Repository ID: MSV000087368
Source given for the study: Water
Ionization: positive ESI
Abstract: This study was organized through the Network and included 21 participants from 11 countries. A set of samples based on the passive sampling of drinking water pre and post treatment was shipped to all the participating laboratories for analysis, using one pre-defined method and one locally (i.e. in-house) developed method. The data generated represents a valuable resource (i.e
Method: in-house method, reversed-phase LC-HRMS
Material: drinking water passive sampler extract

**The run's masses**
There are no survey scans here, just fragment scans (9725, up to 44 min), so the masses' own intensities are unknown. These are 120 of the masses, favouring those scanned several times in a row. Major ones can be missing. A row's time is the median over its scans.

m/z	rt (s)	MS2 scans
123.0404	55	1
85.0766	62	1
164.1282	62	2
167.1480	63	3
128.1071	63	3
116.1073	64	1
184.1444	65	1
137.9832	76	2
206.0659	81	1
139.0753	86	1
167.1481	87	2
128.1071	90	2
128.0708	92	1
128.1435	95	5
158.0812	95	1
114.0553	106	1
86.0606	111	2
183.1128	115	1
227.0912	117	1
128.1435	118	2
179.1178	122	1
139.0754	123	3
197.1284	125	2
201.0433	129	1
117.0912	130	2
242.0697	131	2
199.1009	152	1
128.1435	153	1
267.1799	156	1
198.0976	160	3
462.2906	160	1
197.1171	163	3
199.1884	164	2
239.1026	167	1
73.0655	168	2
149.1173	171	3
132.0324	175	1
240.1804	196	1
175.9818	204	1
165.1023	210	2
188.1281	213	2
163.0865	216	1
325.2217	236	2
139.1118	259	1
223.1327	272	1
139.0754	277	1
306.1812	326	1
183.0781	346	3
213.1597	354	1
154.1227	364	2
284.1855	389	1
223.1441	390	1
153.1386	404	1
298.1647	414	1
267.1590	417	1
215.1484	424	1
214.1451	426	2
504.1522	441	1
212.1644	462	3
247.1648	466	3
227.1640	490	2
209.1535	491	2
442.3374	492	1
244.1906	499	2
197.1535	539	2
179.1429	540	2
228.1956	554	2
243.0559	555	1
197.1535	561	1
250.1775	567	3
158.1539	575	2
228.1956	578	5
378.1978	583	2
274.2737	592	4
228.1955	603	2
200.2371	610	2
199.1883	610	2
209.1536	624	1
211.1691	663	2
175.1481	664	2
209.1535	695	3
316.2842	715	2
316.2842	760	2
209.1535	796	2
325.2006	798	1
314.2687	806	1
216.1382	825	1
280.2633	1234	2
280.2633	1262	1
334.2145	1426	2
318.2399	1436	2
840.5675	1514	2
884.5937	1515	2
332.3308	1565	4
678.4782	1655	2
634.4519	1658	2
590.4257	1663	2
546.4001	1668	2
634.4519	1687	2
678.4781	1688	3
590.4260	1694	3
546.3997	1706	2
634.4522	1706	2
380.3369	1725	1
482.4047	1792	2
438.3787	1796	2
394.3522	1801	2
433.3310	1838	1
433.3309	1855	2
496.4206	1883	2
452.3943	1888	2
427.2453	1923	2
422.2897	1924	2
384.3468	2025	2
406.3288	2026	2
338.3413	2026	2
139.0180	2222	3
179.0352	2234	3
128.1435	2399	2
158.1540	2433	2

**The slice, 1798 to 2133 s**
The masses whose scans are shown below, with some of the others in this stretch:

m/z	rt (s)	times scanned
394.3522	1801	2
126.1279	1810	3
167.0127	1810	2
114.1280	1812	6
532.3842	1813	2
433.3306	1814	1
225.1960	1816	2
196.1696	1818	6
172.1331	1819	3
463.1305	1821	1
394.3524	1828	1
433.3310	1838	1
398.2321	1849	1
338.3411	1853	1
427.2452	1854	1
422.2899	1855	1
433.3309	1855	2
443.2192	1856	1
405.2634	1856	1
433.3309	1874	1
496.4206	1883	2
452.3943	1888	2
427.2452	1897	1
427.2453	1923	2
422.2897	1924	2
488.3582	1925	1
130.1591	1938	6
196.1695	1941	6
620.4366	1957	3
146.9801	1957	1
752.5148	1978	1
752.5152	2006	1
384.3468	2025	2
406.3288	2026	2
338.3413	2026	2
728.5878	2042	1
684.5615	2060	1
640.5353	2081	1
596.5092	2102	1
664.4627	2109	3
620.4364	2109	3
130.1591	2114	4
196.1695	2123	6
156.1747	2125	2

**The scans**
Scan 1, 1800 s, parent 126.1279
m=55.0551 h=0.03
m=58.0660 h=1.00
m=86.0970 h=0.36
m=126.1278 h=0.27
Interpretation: Ion formula C8H16N+; adduct and structure open. May be an in-source fragment.
Fragment ions: 58.0660 C3H8N+ (loss of C5H8); 86.0970 C5H12N+ (loss of C3H4); 126.1278 C8H16N+ (precursor)

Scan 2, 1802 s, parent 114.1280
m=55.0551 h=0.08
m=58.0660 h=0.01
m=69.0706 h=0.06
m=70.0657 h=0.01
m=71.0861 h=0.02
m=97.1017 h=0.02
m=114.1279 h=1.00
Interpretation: Ion C7H16N+, likely [M+H]+ of C7H15N; structure open.
Structure candidates for C7H15N [M+H]+, most likely first: Azocane, C1CCCNCCC1, p=0.10; 2,6-Dimethylpiperidine, CC1CCCC(C)N1, p=0.04; hept-6-en-1-amine, C=CCCCCCN, p=0.03; N-ethenyl-3-methylbutan-1-amine, C=CNCCC(C)C, p=0.03; none of these, p=0.80
Fragment ions: 55.0551 C4H7+ (loss of C3H9N); 58.0660 C3H8N+ (loss of C4H8); 69.0706 C5H9+ (loss of C2H7N); 70.0657 C4H8N+ (loss of C3H8); 71.0861 C5H11+ (loss of C2H5N); 97.1017 C7H13+ (loss of NH3); 114.1279 C7H16N+ (precursor)

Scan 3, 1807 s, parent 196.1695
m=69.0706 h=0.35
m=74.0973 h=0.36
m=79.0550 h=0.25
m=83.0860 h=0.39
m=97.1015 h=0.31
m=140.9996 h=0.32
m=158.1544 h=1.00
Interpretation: Ion formula C12H22NO+; adduct and structure open.
Fragment ions: 69.0706 C5H9+ (loss of C7H13NO); 74.0973 C4H12N+ (loss of C8H10O); 79.0550 C6H7+ (loss of C6H15NO); 83.0860 C6H11+ (loss of C6H11NO); 97.1015 C7H13+ (loss of C5H9NO); 158.1544 C9H20NO+ (loss of C3H2)

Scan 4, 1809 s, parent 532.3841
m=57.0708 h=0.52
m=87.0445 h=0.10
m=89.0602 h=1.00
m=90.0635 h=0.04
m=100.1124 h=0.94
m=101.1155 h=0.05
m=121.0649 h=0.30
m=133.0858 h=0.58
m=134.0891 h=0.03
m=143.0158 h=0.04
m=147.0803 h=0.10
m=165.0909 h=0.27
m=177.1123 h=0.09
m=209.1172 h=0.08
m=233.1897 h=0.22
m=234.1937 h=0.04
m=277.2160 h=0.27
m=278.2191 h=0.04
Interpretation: Ion formula C28H54NO8+; adduct and structure open. Likely class: Benzene and substituted derivatives.
Fragment ions: 57.0708 C4H9+; 87.0445 C4H7O2+; 121.0649 C8H9O+; 147.0803 C10H11O+; 165.0909 C10H13O2+; 209.1172 C12H17O3+; 233.1897 C16H25O+; 277.2160 C18H29O2+

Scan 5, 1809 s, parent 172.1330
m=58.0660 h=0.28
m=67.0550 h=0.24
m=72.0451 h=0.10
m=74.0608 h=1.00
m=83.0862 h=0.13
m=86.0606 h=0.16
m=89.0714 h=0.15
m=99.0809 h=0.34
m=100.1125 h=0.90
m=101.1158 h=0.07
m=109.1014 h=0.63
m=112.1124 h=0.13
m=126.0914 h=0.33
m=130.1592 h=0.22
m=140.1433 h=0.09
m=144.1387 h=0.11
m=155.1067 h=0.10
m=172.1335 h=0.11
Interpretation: Ion formula C9H18NO2+; adduct and structure open.
Fragment ions: 67.0550 C5H7+ (loss of C4H11NO2); 83.0862 C6H11+ (loss of C3H7NO2); 99.0809 C6H11O+ (loss of C3H7NO); 109.1014 C8H13+ (loss of CH5NO2); 155.1067 C9H15O2+ (loss of NH3); 172.1335 C9H18NO2+ (precursor)

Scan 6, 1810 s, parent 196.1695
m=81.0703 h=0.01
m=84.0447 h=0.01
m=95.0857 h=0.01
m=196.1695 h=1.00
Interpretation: Ion formula C12H22NO+; adduct and structure open.
Fragment ions: 81.0703 C6H9+ (loss of C6H13NO); 84.0447 C4H6NO+ (loss of C8H16); 95.0857 C7H11+ (loss of C5H11NO); 196.1695 C12H22NO+ (precursor)

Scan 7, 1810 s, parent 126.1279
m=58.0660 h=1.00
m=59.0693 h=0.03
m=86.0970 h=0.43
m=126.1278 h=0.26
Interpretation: Ion formula C8H16N+; adduct and structure open. May be an in-source fragment.
Fragment ions: 58.0660 C3H8N+ (loss of C5H8); 86.0970 C5H12N+ (loss of C3H4); 126.1278 C8H16N+ (precursor)

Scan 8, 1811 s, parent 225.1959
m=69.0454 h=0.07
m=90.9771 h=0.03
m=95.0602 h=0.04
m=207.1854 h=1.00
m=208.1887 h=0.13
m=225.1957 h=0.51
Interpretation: Ion C13H25N2O+, likely [M+H]+ of C13H24N2O; structure open.
Structure candidates for C13H24N2O [M+H]+, most likely first: 1-(1H-imidazol-2-yl)decan-1-ol, CCCCCCCCCC(O)c1ncc[nH]1, p=0.36; 1-(1H-imidazol-2-yl)decan-2-ol, CCCCCCCCC(O)Cc1ncc[nH]1, p=0.12; CCCCCCCCCC(O)c1cnc[nH]1 (in silico), p=0.04; none of these, p=0.48
Fragment ions: 69.0454 C3H5N2+ (loss of C10H20O); 95.0602 C5H7N2+ (loss of C8H18O); 207.1854 C13H23N2+ (loss of H2O); 225.1957 C13H25N2O+ (precursor)

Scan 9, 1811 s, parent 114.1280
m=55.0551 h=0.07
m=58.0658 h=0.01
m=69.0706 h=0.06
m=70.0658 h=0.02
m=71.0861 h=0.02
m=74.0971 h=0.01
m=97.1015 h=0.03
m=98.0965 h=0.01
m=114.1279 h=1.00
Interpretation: Ion C7H16N+, likely [M+H]+ of C7H15N; structure open.
Structure candidates for C7H15N [M+H]+, most likely first: Azocane, C1CCCNCCC1, p=0.10; 2,6-Dimethylpiperidine, CC1CCCC(C)N1, p=0.04; hept-6-en-1-amine, C=CCCCCCN, p=0.03; N-ethenyl-3-methylbutan-1-amine, C=CNCCC(C)C, p=0.03; none of these, p=0.80
Fragment ions: 55.0551 C4H7+ (loss of C3H9N); 58.0658 C3H8N+ (loss of C4H8); 69.0706 C5H9+ (loss of C2H7N); 70.0658 C4H8N+ (loss of C3H8); 71.0861 C5H11+ (loss of C2H5N); 74.0971 C4H12N+ (loss of C3H4); 97.1015 C7H13+ (loss of NH3); 98.0965 C6H12N+ (loss of CH4); 114.1279 C7H16N+ (precursor)

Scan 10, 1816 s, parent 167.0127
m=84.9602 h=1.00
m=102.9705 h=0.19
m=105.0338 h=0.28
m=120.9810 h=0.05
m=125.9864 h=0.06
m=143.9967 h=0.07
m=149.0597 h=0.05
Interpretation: Likely inorganic or metal-containing ion.

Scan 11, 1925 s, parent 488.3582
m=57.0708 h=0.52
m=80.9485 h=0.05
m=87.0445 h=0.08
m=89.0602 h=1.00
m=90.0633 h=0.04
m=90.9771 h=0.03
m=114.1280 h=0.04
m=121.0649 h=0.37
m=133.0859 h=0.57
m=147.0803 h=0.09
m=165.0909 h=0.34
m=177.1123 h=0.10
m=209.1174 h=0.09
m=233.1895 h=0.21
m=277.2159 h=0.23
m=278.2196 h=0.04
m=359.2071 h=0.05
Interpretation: Likely CC(C)(C)CC(C)(C)c1ccc(OCCOCCOCCOCCOCCOCCO)cc1 (C26H46O7, [M+NH4]+). Likely class: Benzene and substituted derivatives.
Structure candidates for C26H46O7 [M+NH4]+, most likely first: CC(C)(C)CC(C)(C)c1ccc(OCCOCCOCCOCCOCCOCCO)cc1, p=0.77; none of these, p=0.23
Fragment ions: 57.0708 C4H9+ from *C(C)(C)C; 87.0445 C4H7O2+; 121.0649 C8H9O+; 147.0803 C10H11O+; 165.0909 C10H13O2+; 209.1174 C12H17O3+; 233.1895 C16H25O+ from *CCOc1ccc(C(C)(C)CC(C)(C)C)cc1; 359.2071 C18H31O7+ from *c1ccc(OCCOCCOCCOCCOCCOCCO)cc1

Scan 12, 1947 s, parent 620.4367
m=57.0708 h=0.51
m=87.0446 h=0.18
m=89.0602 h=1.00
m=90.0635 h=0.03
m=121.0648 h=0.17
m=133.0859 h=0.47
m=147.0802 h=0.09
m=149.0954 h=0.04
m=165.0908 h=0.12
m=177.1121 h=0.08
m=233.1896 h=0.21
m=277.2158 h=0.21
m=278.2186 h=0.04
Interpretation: Ion C32H62NO10+, likely [M+NH4]+ of C32H58O10; structure open.
Structure candidates for C32H58O10 [M+NH4]+, most likely first: Igepal CA, CC(C)(C)CC(C)(C)c1ccc(OCCOCCOCCOCCOCCOCCOCCOCCOCCO)cc1, p=0.48; CCCCCCCCc1ccc(OCCOCCOCCOCCOCCOCCOCCOCCOCCO)cc1, p=0.10; none of these, p=0.42
Fragment ions: 57.0708 C4H9+; 87.0446 C4H7O2+; 89.0602 C4H9O2+; 121.0648 C8H9O+; 133.0859 C6H13O3+; 147.0802 C10H11O+; 165.0908 C10H13O2+; 177.1121 C8H17O4+; 233.1896 C16H25O+; 277.2158 C18H29O2+

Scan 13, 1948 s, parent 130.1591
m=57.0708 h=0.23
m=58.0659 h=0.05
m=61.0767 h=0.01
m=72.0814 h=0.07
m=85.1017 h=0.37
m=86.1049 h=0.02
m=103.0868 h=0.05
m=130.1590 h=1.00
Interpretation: Ion formula C8H20N+; adduct and structure open. Likely class: Organonitrogen compounds.
Fragment ions: 57.0708 C4H9+ (loss of C4H11N); 58.0659 C3H8N+ (loss of C5H12); 72.0814 C4H10N+ (loss of C4H10); 85.1017 C6H13+ (loss of C2H7N); 130.1590 C8H20N+ (precursor)

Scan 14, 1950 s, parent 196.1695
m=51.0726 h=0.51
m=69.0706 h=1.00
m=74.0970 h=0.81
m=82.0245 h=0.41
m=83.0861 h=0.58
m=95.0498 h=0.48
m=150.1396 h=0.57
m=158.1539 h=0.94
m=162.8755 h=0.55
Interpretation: Ion formula C12H22NO+; adduct and structure open.
Structure candidates for C12H21NO [M+H]+, most likely first: N-prop-2-ynylnonanamide, C#CCNC(=O)CCCCCCCC, p=0.05; C#CCCCC(=O)NCCCCCC (in silico), p=0.05; none of these, p=0.90
Fragment ions: 69.0706 C5H9+ (loss of C7H13NO); 74.0970 C4H12N+ (loss of C8H10O); 83.0861 C6H11+ (loss of C6H11NO); 95.0498 C6H7O+ (loss of C6H15N); 158.1539 C9H20NO+ (loss of C3H2)

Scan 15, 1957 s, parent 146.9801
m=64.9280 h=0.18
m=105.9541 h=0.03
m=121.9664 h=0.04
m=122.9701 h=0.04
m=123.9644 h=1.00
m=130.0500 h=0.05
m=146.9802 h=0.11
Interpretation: Likely inorganic or metal-containing ion.

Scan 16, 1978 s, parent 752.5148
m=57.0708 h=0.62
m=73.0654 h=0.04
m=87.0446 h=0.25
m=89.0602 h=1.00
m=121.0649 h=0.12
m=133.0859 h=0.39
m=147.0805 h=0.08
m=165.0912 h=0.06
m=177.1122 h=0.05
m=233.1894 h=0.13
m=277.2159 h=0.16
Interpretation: Likely CC(C)(C)CC(C)(C)c1ccc(OCCOCCOCCOCCOCCOCCOCCOCCOCCOCCOCCOCCO)cc1 (C38H70O13, [M+NH4]+). Likely class: Benzene and substituted derivatives.
Structure candidates for C38H70O13 [M+NH4]+, most likely first: CC(C)(C)CC(C)(C)c1ccc(OCCOCCOCCOCCOCCOCCOCCOCCOCCOCCOCCOCCO)cc1, p=0.75; CCCCCCCCc1ccc(OCCOCCOCCOCCOCCOCCOCCOCCOCCOCCOCCOCCO)cc1, p=0.04; none of these, p=0.21
Fragment ions: 57.0708 C4H9+ from *C(C)(C)C; 73.0654 C4H9O+; 87.0446 C4H7O2+; 89.0602 C4H9O2+ from *CCOCCO; 121.0649 C8H9O+; 133.0859 C6H13O3+ from *CCOCCOCCO; 147.0805 C10H11O+; 165.0912 C10H13O2+; 177.1122 C8H17O4+ from *CCOCCOCCOCCO; 233.1894 C16H25O+ from *CCOc1ccc(C(C)(C)CC(C)(C)C)cc1; 277.2159 C18H29O2+ from *CCOCCOc1ccc(C(C)(C)CC(C)(C)C)cc1

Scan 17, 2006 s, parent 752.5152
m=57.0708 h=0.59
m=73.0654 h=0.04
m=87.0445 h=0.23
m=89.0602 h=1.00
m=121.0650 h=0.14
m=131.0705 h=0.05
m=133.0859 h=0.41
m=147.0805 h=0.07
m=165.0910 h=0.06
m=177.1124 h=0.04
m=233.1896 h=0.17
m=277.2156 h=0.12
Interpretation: Likely CC(C)(C)CC(C)(C)c1ccc(OCCOCCOCCOCCOCCOCCOCCOCCOCCOCCOCCOCCO)cc1 (C38H70O13, [M+NH4]+). Likely class: Benzene and substituted derivatives.
Structure candidates for C38H70O13 [M+NH4]+, most likely first: CC(C)(C)CC(C)(C)c1ccc(OCCOCCOCCOCCOCCOCCOCCOCCOCCOCCOCCOCCO)cc1, p=0.75; CCCCCCCCc1ccc(OCCOCCOCCOCCOCCOCCOCCOCCOCCOCCOCCOCCO)cc1, p=0.04; none of these, p=0.21
Fragment ions: 57.0708 C4H9+ from *C(C)(C)C; 87.0445 C4H7O2+; 89.0602 C4H9O2+ from *CCOCCO; 121.0650 C8H9O+; 131.0705 C6H11O3+; 133.0859 C6H13O3+ from *CCOCCOCCO; 147.0805 C10H11O+; 165.0910 C10H13O2+; 233.1896 C16H25O+ from *CCOc1ccc(C(C)(C)CC(C)(C)C)cc1; 277.2156 C18H29O2+ from *CCOCCOc1ccc(C(C)(C)CC(C)(C)C)cc1

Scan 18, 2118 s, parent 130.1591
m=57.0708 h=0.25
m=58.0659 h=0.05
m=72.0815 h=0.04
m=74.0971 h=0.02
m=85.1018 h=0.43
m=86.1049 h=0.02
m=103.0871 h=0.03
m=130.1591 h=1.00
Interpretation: Ion formula C8H20N+; adduct and structure open. Likely class: Organonitrogen compounds.
Fragment ions: 57.0708 C4H9+ (loss of C4H11N); 58.0659 C3H8N+ (loss of C5H12); 72.0815 C4H10N+ (loss of C4H10); 74.0971 C4H12N+ (loss of C4H8); 85.1018 C6H13+ (loss of C2H7N); 130.1591 C8H20N+ (precursor)

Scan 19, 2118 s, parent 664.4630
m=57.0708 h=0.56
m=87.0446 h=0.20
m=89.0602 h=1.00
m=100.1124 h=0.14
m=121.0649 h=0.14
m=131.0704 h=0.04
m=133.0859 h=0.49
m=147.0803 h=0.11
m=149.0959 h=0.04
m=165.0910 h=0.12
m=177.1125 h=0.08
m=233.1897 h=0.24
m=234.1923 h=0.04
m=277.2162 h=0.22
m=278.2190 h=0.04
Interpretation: Ion C34H66NO11+, likely [M+NH4]+ of C34H62O11; structure open.
Structure candidates for C34H62O11 [M+NH4]+, most likely first: Oxtoxynol-10, CC(C)(C)CC(C)(C)c1ccc(OCCOCCOCCOCCOCCOCCOCCOCCOCCOCCO)cc1, p=0.48; CCCCCCCCc1ccc(OCCOCCOCCOCCOCCOCCOCCOCCOCCOCCO)cc1, p=0.10; none of these, p=0.42
Fragment ions: 57.0708 C4H9+; 87.0446 C4H7O2+; 89.0602 C4H9O2+; 121.0649 C8H9O+; 131.0704 C6H11O3+; 133.0859 C6H13O3+; 147.0803 C10H11O+; 165.0910 C10H13O2+; 177.1125 C8H17O4+; 233.1897 C16H25O+; 277.2162 C18H29O2+

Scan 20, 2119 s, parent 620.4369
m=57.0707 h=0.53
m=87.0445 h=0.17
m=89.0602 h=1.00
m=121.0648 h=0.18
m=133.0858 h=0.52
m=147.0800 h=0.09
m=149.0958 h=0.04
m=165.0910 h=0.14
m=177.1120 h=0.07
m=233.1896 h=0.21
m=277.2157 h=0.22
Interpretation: Ion C32H62NO10+, likely [M+NH4]+ of C32H58O10; structure open.
Structure candidates for C32H58O10 [M+NH4]+, most likely first: Igepal CA, CC(C)(C)CC(C)(C)c1ccc(OCCOCCOCCOCCOCCOCCOCCOCCOCCO)cc1, p=0.48; CCCCCCCCc1ccc(OCCOCCOCCOCCOCCOCCOCCOCCOCCO)cc1, p=0.10; none of these, p=0.42
Fragment ions: 57.0707 C4H9+; 87.0445 C4H7O2+; 89.0602 C4H9O2+; 121.0648 C8H9O+; 133.0858 C6H13O3+; 147.0800 C10H11O+; 165.0910 C10H13O2+; 177.1120 C8H17O4+; 233.1896 C16H25O+; 277.2157 C18H29O2+

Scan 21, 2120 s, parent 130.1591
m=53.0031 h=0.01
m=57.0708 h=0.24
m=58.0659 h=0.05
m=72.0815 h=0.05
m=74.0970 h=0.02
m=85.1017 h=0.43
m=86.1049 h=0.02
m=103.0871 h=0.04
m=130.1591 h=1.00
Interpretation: Ion formula C8H20N+; adduct and structure open. Likely class: Organonitrogen compounds.
Fragment ions: 57.0708 C4H9+ (loss of C4H11N); 58.0659 C3H8N+ (loss of C5H12); 72.0815 C4H10N+ (loss of C4H10); 74.0970 C4H12N+ (loss of C4H8); 85.1017 C6H13+ (loss of C2H7N); 130.1591 C8H20N+ (precursor)

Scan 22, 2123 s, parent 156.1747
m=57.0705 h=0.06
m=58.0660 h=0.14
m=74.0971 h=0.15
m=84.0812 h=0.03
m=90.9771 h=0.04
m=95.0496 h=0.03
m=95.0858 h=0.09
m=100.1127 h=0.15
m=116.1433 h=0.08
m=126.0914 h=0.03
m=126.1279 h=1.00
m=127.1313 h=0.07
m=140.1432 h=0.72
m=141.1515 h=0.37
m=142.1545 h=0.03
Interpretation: Ion formula C10H22N+; adduct and structure open.
Structure candidates for C10H22N [M]+, most likely first: 1,1,4,4-tetramethylazepan-1-ium, CC1(C)CCC[N+](C)(C)CC1, p=0.09; 1,1,2,2,3,3-hexamethylpyrrolidin-1-ium, CC1(C)CC[N+](C)(C)C1(C)C, p=0.04; none of these, p=0.87
Fragment ions: 57.0705 C4H9+ (loss of C6H13N); 58.0660 C3H8N+ (loss of C7H14); 74.0971 C4H12N+ (loss of C6H10); 100.1127 C6H14N+ (loss of C4H8); 116.1433 C7H18N+ (loss of C3H4); 126.1279 C8H16N+ (loss of C2H6); 140.1432 C9H18N+ (loss of CH4)

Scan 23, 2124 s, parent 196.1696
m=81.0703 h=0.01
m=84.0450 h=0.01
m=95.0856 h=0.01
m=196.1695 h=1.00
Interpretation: Ion formula C12H22NO+; adduct and structure open.
Fragment ions: 81.0703 C6H9+ (loss of C6H13NO); 84.0450 C4H6NO+ (loss of C8H16); 95.0856 C7H11+ (loss of C5H11NO); 196.1695 C12H22NO+ (precursor)

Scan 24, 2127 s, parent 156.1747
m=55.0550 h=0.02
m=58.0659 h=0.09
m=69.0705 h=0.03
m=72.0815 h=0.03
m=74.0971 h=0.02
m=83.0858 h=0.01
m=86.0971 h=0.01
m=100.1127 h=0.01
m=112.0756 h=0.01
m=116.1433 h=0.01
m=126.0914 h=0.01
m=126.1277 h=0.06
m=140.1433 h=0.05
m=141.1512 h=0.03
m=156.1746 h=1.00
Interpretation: Ion formula C10H22N+; adduct and structure open.
Structure candidates for C10H22N [M]+, most likely first: 1,1,4,4-tetramethylazepan-1-ium, CC1(C)CCC[N+](C)(C)CC1, p=0.10; 1,1,2,2,3,3-hexamethylpyrrolidin-1-ium, CC1(C)CC[N+](C)(C)C1(C)C, p=0.04; none of these, p=0.86
Fragment ions: 55.0550 C4H7+ (loss of C6H15N); 58.0659 C3H8N+ (loss of C7H14); 69.0705 C5H9+ (loss of C5H13N); 72.0815 C4H10N+ (loss of C6H12); 74.0971 C4H12N+ (loss of C6H10); 83.0858 C6H11+ (loss of C4H11N); 86.0971 C5H12N+ (loss of C5H10); 100.1127 C6H14N+ (loss of C4H8); 116.1433 C7H18N+ (loss of C3H4); 126.1277 C8H16N+ (loss of C2H6); 140.1433 C9H18N+ (loss of CH4); 156.1746 C10H22N+ (precursor)

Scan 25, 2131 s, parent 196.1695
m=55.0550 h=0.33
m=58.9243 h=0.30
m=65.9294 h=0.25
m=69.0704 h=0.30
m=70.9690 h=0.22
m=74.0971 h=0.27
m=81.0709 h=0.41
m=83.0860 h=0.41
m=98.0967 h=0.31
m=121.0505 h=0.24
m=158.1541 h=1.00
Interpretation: Ion C12H22NO+, likely [M+H]+ of C12H21NO; structure open.
Structure candidates for C12H21NO [M+H]+, most likely first: Pimeclone, O=C1CCCCC1CN1CCCCC1, p=0.49; 13-oxa-6-azadispiro[4.1.57.25]tetradecane, C1CCC2(CC1)NC1(CCCC1)CO2, p=0.07; 2-(azepan-2-yl)cyclohexan-1-one, O=C1CCCCC1C1CCCCCN1, p=0.05; none of these, p=0.39
Fragment ions: 55.0550 C4H7+ (loss of C8H15NO); 69.0704 C5H9+ (loss of C7H13NO); 74.0971 C4H12N+ (loss of C8H10O); 81.0709 C6H9+ (loss of C6H13NO); 83.0860 C6H11+ (loss of C6H11NO); 98.0967 C6H12N+ (loss of C6H10O); 158.1541 C9H20NO+ (loss of C3H2)

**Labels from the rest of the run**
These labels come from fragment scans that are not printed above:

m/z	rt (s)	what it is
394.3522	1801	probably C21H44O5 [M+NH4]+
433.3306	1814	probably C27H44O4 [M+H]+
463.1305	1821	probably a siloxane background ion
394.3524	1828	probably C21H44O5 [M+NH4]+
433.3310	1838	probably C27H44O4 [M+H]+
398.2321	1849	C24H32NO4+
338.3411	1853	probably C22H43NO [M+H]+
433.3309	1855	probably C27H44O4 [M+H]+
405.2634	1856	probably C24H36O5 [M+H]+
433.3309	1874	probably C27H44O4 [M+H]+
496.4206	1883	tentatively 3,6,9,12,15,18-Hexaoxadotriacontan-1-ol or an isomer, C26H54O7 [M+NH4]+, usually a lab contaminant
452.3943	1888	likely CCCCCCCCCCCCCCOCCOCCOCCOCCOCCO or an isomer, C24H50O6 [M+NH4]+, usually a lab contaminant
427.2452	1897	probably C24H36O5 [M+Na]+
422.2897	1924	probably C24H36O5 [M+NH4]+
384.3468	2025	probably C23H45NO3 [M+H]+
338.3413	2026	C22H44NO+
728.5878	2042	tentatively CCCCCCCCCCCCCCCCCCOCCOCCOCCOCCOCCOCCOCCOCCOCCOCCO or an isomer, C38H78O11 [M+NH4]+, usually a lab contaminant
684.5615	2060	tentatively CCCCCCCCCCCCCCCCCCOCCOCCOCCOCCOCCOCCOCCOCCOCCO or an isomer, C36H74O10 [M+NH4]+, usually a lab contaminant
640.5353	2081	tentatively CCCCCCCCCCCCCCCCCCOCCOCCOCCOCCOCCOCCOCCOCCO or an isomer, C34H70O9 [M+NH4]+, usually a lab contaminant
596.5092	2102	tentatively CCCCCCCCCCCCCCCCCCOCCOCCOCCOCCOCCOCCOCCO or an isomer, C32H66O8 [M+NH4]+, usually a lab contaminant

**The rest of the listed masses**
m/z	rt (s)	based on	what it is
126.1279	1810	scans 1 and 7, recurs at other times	probably C8H16N+ (perhaps background, or a peak's tail)
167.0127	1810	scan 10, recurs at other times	probably an inorganic or metal-containing ion (perhaps background, or a peak's tail)
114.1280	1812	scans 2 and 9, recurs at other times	probably C7H15N [M+H]+ (perhaps background, or a peak's tail)
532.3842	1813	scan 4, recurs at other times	C28H54NO8+ (perhaps background, or a peak's tail)
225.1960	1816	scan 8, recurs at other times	probably C13H24N2O [M+H]+ (perhaps background, or a peak's tail)
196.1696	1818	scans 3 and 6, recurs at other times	C12H22NO+ (perhaps background, or a peak's tail)
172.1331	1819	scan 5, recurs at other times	C9H18NO2+ (perhaps background, or a peak's tail)
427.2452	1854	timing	probably [M+Na]+ of the molecule that gives 405.2634 (C24H36O5)
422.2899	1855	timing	probably [M+NH4]+ of the molecule that gives 405.2634 (C24H36O5)
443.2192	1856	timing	probably [M+K]+ of the molecule that gives 405.2634 (C24H36O5)
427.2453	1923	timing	probably [M+Na]+ of the molecule that gives 422.2897 (C24H36O5)
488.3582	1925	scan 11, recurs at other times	likely CC(C)(C)CC(C)(C)c1ccc(OCCOCCOCCOCCOCCOCCO)cc1, C26H46O7 [M+NH4]+, usually a lab contaminant (perhaps background, or a peak's tail)
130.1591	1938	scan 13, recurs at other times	C8H20N+ (perhaps background, or a peak's tail)
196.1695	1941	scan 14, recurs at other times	C12H22NO+ (perhaps background, or a peak's tail)
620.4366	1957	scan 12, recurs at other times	probably C32H58O10 [M+NH4]+ (perhaps background, or a peak's tail)
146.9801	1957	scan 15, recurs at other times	probably an inorganic or metal-containing ion (perhaps background, or a peak's tail)
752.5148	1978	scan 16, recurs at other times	likely CC(C)(C)CC(C)(C)c1ccc(OCCOCCOCCOCCOCCOCCOCCOCCOCCOCCOCCOCCO)cc1, C38H70O13 [M+NH4]+, usually a lab contaminant (perhaps background, or a peak's tail)
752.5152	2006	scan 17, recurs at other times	likely CC(C)(C)CC(C)(C)c1ccc(OCCOCCOCCOCCOCCOCCOCCOCCOCCOCCOCCOCCO)cc1, C38H70O13 [M+NH4]+, usually a lab contaminant (perhaps background, or a peak's tail)
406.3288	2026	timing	probably [M+Na]+ of the molecule that gives 384.3468 (C23H45NO3)
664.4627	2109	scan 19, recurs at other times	probably C34H62O11 [M+NH4]+ (perhaps background, or a peak's tail)
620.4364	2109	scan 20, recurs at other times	probably C32H58O10 [M+NH4]+ (perhaps background, or a peak's tail)
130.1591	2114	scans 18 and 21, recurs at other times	C8H20N+ (perhaps background, or a peak's tail)
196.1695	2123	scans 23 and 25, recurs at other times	probably C12H21NO [M+H]+ (perhaps background, or a peak's tail)
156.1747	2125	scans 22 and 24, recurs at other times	C10H22N+ (perhaps background, or a peak's tail)

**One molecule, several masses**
- At 1856 s, 4 masses probably come from one molecule, C24H36O5: 405.2634 [M+H]+, 427.2452 [M+Na]+, 422.2899 [M+NH4]+ and 443.2192 [M+K]+.
- At 1924 s, 2 masses probably come from one molecule, C24H36O5: 422.2897 [M+NH4]+ and 427.2453 [M+Na]+.
- At 2025 s, 2 masses probably come from one molecule, C23H45NO3: 384.3468 [M+H]+ and 406.3288 [M+Na]+.